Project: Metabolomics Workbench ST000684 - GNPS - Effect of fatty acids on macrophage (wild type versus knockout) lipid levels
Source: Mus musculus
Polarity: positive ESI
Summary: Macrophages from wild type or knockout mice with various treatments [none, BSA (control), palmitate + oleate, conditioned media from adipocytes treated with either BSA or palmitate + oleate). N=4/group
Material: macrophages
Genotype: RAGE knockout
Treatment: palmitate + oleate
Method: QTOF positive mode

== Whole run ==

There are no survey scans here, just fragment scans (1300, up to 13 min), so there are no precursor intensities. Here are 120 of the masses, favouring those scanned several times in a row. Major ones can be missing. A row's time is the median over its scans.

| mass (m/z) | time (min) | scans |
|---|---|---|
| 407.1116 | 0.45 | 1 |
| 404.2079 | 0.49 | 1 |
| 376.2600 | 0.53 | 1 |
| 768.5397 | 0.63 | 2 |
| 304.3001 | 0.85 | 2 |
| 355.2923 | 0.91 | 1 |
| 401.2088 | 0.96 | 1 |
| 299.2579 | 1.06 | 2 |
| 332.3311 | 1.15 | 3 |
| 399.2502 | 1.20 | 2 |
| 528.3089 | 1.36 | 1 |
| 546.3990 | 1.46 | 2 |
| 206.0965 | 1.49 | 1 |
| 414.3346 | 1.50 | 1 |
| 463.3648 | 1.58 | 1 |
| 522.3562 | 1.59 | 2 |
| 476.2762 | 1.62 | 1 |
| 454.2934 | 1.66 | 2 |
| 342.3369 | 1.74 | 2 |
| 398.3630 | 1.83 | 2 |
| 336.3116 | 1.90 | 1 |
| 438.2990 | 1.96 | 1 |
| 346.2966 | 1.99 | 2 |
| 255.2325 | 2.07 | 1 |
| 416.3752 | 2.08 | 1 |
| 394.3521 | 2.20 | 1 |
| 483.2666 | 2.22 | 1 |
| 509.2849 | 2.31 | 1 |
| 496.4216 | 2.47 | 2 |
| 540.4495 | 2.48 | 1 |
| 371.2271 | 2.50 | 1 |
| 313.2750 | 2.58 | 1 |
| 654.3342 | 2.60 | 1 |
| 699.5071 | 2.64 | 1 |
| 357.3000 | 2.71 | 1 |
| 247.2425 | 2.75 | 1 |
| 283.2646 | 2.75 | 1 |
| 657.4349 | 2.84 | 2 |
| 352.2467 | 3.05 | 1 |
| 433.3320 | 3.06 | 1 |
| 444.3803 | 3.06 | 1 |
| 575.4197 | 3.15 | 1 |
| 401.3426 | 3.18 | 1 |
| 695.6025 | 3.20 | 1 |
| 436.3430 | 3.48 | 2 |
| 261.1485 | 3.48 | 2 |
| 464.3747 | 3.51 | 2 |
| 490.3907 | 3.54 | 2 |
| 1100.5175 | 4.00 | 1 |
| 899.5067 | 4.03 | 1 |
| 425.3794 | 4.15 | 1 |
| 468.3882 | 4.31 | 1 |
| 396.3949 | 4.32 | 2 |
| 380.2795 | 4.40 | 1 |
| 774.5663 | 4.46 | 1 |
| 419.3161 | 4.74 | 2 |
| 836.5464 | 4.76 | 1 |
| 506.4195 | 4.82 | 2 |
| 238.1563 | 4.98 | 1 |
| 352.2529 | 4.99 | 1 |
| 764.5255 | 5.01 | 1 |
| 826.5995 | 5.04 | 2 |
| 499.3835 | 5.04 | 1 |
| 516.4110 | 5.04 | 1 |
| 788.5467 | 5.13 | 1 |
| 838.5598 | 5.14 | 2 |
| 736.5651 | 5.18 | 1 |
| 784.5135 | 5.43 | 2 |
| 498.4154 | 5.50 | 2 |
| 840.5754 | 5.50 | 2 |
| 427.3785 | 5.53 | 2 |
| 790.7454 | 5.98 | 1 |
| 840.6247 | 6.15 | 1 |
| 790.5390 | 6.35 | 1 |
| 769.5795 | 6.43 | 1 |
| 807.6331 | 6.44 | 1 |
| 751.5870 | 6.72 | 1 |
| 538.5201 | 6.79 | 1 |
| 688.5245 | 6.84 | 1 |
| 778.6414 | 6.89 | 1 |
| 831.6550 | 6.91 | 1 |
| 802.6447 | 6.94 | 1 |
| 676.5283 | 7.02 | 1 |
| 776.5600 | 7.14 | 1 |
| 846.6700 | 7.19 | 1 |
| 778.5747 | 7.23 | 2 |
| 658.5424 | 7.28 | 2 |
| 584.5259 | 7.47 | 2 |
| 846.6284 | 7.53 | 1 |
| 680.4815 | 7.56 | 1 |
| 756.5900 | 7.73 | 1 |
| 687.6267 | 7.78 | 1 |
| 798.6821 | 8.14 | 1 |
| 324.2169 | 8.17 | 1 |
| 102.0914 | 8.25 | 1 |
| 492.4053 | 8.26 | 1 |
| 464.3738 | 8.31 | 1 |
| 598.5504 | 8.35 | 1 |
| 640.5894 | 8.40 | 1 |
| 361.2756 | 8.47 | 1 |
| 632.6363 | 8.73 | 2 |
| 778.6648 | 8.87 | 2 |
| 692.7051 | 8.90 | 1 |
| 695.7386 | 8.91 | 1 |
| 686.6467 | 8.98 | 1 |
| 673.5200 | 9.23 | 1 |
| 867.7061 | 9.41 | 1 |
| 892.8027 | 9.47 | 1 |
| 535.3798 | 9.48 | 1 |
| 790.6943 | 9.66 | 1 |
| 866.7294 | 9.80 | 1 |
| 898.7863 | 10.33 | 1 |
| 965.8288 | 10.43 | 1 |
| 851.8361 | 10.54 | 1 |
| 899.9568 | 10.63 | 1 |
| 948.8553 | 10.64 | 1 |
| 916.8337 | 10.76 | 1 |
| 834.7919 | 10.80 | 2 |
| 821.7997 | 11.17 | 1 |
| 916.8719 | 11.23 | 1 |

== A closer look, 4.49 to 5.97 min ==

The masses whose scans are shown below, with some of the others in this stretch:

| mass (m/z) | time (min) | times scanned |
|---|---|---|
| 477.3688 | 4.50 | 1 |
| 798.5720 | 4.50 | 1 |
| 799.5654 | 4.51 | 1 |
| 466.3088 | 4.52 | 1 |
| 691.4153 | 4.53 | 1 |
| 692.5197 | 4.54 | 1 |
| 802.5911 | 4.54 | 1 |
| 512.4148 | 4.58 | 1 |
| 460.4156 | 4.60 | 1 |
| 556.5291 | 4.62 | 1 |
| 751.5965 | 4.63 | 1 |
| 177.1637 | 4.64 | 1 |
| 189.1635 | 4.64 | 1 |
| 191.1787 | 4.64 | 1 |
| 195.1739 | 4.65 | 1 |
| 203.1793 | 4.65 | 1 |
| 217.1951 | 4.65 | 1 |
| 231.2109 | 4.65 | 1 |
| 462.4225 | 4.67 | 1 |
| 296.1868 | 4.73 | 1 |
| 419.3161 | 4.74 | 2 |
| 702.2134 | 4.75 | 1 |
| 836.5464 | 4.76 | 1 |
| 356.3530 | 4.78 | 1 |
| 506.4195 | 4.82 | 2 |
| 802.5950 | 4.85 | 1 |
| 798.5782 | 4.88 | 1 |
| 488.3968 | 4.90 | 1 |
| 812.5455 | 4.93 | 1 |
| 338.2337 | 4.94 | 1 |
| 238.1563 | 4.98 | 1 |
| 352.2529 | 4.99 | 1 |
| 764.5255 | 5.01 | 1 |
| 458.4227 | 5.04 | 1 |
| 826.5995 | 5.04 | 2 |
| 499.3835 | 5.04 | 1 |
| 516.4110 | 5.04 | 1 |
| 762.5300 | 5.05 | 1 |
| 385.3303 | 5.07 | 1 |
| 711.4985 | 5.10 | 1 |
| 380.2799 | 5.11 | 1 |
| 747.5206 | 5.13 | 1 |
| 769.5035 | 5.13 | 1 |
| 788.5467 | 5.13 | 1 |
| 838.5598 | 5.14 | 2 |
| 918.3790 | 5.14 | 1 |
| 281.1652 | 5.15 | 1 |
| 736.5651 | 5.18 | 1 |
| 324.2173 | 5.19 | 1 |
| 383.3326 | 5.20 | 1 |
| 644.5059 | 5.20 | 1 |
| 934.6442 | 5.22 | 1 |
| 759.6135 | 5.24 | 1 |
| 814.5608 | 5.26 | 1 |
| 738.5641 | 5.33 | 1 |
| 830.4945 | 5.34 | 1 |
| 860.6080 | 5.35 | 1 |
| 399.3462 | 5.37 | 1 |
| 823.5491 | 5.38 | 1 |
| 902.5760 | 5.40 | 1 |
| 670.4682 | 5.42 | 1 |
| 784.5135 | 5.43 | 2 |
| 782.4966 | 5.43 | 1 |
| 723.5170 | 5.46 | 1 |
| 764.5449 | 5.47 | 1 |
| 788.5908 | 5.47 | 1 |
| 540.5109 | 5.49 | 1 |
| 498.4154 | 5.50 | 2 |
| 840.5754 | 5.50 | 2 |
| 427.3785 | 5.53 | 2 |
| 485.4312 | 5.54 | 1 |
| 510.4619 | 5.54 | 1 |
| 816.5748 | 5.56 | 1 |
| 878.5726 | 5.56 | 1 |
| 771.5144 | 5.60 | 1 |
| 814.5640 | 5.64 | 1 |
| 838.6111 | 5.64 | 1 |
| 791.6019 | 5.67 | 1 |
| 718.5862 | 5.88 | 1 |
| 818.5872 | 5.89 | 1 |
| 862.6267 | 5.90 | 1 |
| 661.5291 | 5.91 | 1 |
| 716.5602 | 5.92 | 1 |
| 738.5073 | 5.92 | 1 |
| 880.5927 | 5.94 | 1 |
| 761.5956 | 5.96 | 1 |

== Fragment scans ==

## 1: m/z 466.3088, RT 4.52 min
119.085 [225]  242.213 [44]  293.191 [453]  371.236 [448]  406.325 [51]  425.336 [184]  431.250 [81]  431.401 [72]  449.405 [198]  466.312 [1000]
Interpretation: Low-mass fragments fit 119.085 C9H11+. Formula candidates: C26H45NO4P+, score 0.17. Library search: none.

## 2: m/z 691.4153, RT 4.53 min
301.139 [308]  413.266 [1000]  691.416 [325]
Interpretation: Best ion formula, uncertain: C40H60NaO8+. A better scan would help confirm this.
Peak formulas, by exact mass:
  301.139 C16H22NaO4+
  691.416 C40H60NaO8+ precursor

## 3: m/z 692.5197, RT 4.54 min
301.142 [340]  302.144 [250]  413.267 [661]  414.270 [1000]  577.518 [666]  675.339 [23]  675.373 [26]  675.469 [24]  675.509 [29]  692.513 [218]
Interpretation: Best ion formula, uncertain: C37H75NO8P+. Likely class: Glycerophospholipids.
Peak formulas, by exact mass:
  413.267 C19H42O7P+

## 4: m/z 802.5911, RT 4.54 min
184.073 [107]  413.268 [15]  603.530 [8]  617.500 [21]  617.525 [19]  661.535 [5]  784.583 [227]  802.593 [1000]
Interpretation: Ion C44H85NO9P+, likely [M+H]+ of C44H84NO9P; structure open. Likely class: Glycerophospholipids.
Peak formulas, by exact mass:
  184.073 C5H15NO4P+
  617.525 C36H74O5P+
  784.583 C44H83NO8P+
  802.593 C44H85NO9P+ precursor

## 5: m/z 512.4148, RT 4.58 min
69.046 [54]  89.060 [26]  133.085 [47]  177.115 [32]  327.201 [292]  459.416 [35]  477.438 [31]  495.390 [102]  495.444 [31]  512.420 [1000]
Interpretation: Low-mass fragments fit 89.060 C4H9O2+. No formula scored well. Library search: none.

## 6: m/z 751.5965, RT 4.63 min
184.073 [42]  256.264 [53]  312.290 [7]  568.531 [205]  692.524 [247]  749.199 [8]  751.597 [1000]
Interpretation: A weak lead: SM 35:0;O4, C40H83N2O8P, [M+H]+.
Peak formulas, by exact mass:
  184.073 C5H15NO4P+
  256.264 C16H34NO+
  568.531 C35H70NO4+
  692.524 C37H75NO8P+
  751.597 C40H84N2O8P+ precursor

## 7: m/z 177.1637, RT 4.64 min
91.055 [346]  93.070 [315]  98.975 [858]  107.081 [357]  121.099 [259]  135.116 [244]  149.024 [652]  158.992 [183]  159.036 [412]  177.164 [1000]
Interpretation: Best ion formula, uncertain: C13H21+. A better scan would help confirm this.

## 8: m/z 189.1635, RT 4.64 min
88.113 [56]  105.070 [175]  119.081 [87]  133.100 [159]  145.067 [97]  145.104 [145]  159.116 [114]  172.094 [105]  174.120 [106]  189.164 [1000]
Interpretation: Best ion formula, uncertain: C14H21+.

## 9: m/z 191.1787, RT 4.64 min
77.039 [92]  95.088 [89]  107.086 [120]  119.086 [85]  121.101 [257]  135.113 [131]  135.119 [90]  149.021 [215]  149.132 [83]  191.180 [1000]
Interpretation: Best ion formula, uncertain: C14H23+.

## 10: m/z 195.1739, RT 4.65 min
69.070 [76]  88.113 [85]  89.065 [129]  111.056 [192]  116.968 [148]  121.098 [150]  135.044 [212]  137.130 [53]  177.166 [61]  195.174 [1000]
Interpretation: Best ion formula, uncertain: C13H23O+. This ion alone may not settle the call.

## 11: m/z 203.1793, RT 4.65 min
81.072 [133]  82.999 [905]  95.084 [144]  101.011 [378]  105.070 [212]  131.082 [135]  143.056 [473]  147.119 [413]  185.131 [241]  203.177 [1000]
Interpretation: Low-mass fragments fit 105.070 C8H9+. No formula scored well. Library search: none.

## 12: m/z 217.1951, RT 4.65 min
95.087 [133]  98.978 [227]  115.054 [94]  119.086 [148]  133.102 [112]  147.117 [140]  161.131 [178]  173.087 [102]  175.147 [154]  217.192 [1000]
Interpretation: Mass differences fit C3H6 to 175.147. Low-mass fragments fit 147.117 C11H15+, 133.102 C10H13+, 119.086 C9H11+. No formula scored well. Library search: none.

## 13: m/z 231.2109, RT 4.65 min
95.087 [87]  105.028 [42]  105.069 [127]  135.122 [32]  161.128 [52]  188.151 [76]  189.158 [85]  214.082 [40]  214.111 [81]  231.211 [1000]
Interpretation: Best ion formula, uncertain: C17H27+. This spectrum alone may not be enough to confirm it.

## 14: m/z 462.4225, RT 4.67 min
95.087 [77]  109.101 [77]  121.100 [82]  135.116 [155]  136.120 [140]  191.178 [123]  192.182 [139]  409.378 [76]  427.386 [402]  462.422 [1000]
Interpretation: Mass differences fit H2O + NH3 to 427.386. Low-mass fragments fit 135.116 C10H15+, 121.100 C9H13+, 109.101 C8H13+. No formula scored well. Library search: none.

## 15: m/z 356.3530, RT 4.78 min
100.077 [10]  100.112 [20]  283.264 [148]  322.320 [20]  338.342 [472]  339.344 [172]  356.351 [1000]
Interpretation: Composition C22H46NO2+; not identified further.
Possible structures for C22H45NO2 [M+H]+ (probability):
  2-(diethylamino)ethyl hexadecanoate, CCCCCCCCCCCCCCCC(=O)OCCN(CC)CC 0.10
  none of these 0.90
Peak formulas, by exact mass:
  100.112 C6H14N+
  283.264 C18H35O2+
  338.342 C22H44NO+
  356.351 C22H46NO2+ precursor

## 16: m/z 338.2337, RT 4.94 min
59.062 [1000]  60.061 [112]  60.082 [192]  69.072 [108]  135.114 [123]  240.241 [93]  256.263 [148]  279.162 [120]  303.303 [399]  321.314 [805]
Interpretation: No formula scored well. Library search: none.

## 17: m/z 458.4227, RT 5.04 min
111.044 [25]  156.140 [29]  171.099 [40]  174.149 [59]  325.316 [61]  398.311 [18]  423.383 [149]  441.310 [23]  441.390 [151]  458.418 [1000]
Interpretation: Best ion formula, uncertain: C27H56NO4+. A better scan would help confirm this.

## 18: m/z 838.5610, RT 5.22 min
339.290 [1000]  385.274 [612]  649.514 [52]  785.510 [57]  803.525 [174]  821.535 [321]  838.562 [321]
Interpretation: Best ion formula, uncertain: C46H81NO10P+.
Peak formulas, by exact mass:
  339.290 C21H39O3+
  385.274 C25H37O3+
  785.510 C46H74O8P+
  803.525 C46H76O9P+
  821.535 C46H78O10P+
  838.562 C46H81NO10P+ precursor

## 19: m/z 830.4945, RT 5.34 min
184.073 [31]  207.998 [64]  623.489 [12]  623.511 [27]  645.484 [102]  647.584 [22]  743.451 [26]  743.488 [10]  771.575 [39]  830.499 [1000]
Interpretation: Ion C44H74NNaO10P+, likely [M+Na]+ of C44H74NO10P; structure open. Likely class: Glycerophospholipids.
Peak formulas, by exact mass:
  207.998 C3H8NNaO6P+
  830.499 C44H74NNaO10P+ precursor

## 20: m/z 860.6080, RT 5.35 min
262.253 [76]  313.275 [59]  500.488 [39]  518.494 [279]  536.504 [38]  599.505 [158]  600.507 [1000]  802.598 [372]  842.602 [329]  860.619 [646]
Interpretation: Composition C46H86NO13+; not identified further. A better scan would help confirm this.

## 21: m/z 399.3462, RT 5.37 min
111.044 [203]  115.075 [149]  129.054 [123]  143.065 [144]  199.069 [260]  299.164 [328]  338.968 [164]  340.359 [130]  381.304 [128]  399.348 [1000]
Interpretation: Low-mass fragments fit 111.044 C6H7O2+. No formula scored well. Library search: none.

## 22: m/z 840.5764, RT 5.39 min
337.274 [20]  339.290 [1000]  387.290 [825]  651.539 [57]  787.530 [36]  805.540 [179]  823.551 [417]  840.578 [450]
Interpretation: Ion C46H83NO10P+, likely [M+NH4]+ of C46H79O10P; structure open. Likely class: Glycerophospholipids.
Peak formulas, by exact mass:
  339.290 C21H39O3+
  387.290 C25H39O3+
  805.540 C46H78O9P+
  823.551 C46H80O10P+
  840.578 C46H83NO10P+ precursor

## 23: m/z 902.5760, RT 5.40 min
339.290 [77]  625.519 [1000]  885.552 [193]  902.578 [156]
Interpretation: Ion C47H85NO13P+, likely [M+NH4]+ of C47H81O13P; structure open. Likely class: Glycerophospholipids.
Peak formulas, by exact mass:
  339.290 C21H39O3+
  885.552 C47H82O13P+
  902.578 C47H85NO13P+ precursor

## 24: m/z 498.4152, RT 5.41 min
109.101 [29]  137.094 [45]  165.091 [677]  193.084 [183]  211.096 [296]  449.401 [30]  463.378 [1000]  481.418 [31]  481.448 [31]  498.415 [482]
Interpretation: Ion C29H56NO5+, likely [M+NH4]+ of C29H52O5; structure open.
Peak formulas, by exact mass:
  165.091 C10H13O2+
  211.096 C11H15O4+
  463.378 C29H51O4+
  498.415 C29H56NO5+ precursor

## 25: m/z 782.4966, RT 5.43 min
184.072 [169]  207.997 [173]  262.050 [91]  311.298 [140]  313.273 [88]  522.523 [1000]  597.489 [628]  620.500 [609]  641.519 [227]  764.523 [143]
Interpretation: PS 36:5, C42H72NO10P, [M+H]+; phosphatidylserine by its class-specific fragments.
Peak formulas, by exact mass:
  313.273 C19H37O3+
  522.523 C34H68NO2+
  597.489 C39H65O4+

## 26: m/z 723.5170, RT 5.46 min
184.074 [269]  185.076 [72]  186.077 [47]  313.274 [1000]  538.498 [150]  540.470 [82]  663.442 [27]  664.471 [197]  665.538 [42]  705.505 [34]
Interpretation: Composition C38H76O10P+; not identified further. This ion alone may not settle the call.
Peak formulas, by exact mass:
  313.274 C19H37O3+

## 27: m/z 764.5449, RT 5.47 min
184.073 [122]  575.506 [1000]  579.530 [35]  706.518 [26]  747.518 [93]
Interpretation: PG 34:2, C40H75O10P, [M+NH4]+; phosphatidylglycerol (or its isomer BMP) by its class-specific fragments.
Peak formulas, by exact mass:
  575.506 C37H67O4+
  747.518 C40H76O10P+

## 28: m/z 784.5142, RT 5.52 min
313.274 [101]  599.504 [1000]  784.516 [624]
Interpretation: phosphatidylserine; PS 36:4; C42H74NO10P; [M+H]+.
Peak formulas, by exact mass:
  313.274 C19H37O3+
  599.504 C39H67O4+
  784.516 C42H75NO10P+ precursor

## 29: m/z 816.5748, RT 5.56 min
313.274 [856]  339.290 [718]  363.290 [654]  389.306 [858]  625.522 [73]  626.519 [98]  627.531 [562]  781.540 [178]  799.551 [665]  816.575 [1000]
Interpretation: [M+NH4]+ of PG 38:4, C44H79O10P (rule-based lipid annotation).
Peak formulas, by exact mass:
  313.274 C19H37O3+
  339.290 C21H39O3+
  363.290 C23H39O3+
  389.306 C25H41O3+
  627.531 C41H71O4+
  781.540 C44H78O9P+
  799.551 C44H80O10P+
  816.575 C44H83NO10P+ precursor

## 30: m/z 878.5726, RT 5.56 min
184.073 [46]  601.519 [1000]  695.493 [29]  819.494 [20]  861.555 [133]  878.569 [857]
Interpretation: Level 3: PI 36:3 | C45H81O13P | [M+NH4]+.
Peak formulas, by exact mass:
  601.519 C39H69O4+
  878.569 C45H85NO13P+ precursor

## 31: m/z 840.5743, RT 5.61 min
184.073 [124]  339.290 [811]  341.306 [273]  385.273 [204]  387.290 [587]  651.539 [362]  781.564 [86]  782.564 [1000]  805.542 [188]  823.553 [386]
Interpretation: Composition C46H83NO10P+; not identified further. Likely class: Glycerophospholipids.
Peak formulas, by exact mass:
  184.073 C5H15NO4P+
  339.290 C21H39O3+
  341.306 C21H41O3+
  387.290 C25H39O3+
  782.564 C44H81NO8P+
  805.542 C46H78O9P+

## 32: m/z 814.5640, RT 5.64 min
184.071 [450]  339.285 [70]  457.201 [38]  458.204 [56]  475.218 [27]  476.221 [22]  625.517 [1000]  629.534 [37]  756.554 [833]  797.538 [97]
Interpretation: Composition C44H81NO10P+; not identified further. Likely class: Glycerophospholipids.
Peak formulas, by exact mass:
  756.554 C42H79NO8P+

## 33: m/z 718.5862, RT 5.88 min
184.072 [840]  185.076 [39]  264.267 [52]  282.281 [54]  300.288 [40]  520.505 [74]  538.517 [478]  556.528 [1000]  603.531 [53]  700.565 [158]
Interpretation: Formula candidates: C39H81N3O6P+, score 0.20. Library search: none.

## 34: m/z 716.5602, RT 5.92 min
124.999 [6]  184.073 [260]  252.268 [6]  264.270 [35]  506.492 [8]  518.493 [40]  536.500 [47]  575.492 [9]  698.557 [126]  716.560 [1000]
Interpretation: Level 3: PC O-32:2 | C40H78NO7P | [M+H]+.
Peak formulas, by exact mass:
  184.073 C5H15NO4P+
  518.493 C34H64NO2+
  716.560 C40H79NO7P+ precursor

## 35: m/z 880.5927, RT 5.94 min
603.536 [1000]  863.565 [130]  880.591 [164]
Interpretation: Composition C45H87NO13P+; not identified further. Likely class: Glycerophospholipids.
Peak formulas, by exact mass:
  863.565 C45H84O13P+
  880.591 C45H87NO13P+ precursor

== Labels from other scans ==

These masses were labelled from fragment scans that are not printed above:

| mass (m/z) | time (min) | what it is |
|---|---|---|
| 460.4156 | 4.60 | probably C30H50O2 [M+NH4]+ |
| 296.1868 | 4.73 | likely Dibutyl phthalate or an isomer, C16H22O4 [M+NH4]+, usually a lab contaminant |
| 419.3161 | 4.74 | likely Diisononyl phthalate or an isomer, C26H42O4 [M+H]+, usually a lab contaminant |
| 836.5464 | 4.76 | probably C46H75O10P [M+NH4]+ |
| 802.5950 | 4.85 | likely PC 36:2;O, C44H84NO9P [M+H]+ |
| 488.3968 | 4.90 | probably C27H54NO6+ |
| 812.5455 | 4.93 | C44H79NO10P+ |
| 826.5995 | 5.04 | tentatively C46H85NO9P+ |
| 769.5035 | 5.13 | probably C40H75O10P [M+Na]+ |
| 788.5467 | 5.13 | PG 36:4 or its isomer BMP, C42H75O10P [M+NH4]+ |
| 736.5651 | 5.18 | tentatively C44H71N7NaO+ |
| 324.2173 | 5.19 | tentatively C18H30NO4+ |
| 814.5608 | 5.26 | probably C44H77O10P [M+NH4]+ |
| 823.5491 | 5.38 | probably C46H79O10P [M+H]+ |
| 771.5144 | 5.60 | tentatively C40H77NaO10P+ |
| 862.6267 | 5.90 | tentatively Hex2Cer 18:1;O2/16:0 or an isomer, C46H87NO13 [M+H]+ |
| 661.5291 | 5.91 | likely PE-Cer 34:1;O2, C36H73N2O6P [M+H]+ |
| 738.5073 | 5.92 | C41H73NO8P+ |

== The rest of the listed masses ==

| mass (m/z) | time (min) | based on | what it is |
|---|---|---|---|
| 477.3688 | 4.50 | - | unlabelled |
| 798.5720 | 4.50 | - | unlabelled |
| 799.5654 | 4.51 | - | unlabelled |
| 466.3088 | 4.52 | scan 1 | unlabelled |
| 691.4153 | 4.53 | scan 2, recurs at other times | tentatively C40H60NaO8+ (perhaps background, or a peak's tail) |
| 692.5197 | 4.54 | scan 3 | tentatively C37H75NO8P+ |
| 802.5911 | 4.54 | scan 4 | probably C44H84NO9P [M+H]+ |
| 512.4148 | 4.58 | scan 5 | unlabelled |
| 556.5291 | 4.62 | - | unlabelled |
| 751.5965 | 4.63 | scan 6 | tentatively SM 35:0;O4, C40H83N2O8P [M+H]+ |
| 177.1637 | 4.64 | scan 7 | tentatively C13H21+ |
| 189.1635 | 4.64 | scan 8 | tentatively C14H21+ |
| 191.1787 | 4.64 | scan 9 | tentatively C14H23+ |
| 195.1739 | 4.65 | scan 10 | tentatively C13H23O+ |
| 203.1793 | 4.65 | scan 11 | unlabelled |
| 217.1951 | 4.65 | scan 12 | unlabelled |
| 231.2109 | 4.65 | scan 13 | tentatively C17H27+ |
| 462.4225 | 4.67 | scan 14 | unlabelled |
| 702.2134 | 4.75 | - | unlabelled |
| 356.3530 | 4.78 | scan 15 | C22H46NO2+ |
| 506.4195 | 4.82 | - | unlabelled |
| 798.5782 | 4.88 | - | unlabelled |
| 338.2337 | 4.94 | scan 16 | unlabelled |
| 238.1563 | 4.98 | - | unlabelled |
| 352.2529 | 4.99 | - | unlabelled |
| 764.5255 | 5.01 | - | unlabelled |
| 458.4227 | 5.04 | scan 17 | tentatively C27H56NO4+ |
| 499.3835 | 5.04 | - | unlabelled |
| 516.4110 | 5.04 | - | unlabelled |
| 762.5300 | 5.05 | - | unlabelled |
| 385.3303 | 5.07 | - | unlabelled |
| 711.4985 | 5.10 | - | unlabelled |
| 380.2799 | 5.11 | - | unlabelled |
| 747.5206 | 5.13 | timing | probably [M+H]+ of the molecule that gives 769.5035 (C40H75O10P) |
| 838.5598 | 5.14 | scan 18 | tentatively C46H81NO10P+ |
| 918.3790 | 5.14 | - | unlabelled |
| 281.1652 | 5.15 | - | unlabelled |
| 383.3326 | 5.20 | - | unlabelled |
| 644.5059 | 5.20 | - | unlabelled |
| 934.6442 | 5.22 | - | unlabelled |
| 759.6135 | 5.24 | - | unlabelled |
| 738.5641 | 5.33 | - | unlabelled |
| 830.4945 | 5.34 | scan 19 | probably C44H74NO10P [M+Na]+ |
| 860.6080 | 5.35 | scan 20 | probably C46H86NO13+ |
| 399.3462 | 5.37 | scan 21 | unlabelled |
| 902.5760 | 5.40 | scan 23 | probably C47H81O13P [M+NH4]+ |
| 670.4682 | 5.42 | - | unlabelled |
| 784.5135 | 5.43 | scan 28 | PS 36:4, C42H74NO10P [M+H]+ |
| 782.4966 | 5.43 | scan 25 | PS 36:5, C42H72NO10P [M+H]+ |
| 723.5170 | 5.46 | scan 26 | probably C38H76O10P+ |
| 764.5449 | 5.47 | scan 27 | PG 34:2 or its isomer BMP, C40H75O10P [M+NH4]+ |
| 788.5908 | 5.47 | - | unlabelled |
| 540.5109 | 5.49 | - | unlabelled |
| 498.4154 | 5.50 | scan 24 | probably C29H52O5 [M+NH4]+ |
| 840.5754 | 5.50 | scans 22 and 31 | probably C46H79O10P [M+NH4]+ |
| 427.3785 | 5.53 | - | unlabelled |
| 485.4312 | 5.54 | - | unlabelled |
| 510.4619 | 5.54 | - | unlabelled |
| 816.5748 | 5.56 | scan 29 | PG 38:4 or its isomer BMP, C44H79O10P [M+NH4]+ |
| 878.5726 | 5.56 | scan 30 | PI 36:3, C45H81O13P [M+NH4]+ |
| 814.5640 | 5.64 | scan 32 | C44H81NO10P+ |
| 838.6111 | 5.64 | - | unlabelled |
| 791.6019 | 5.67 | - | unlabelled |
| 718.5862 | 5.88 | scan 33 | unlabelled |
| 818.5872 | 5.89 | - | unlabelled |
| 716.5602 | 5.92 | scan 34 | PC O-32:2, C40H78NO7P [M+H]+ |
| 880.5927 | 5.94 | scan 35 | C45H87NO13P+ |
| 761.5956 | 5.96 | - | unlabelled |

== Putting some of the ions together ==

- At 5.13 min, 2 masses probably come from one molecule, C40H75O10P: 769.5035 [M+Na]+ and 747.5206 [M+H]+.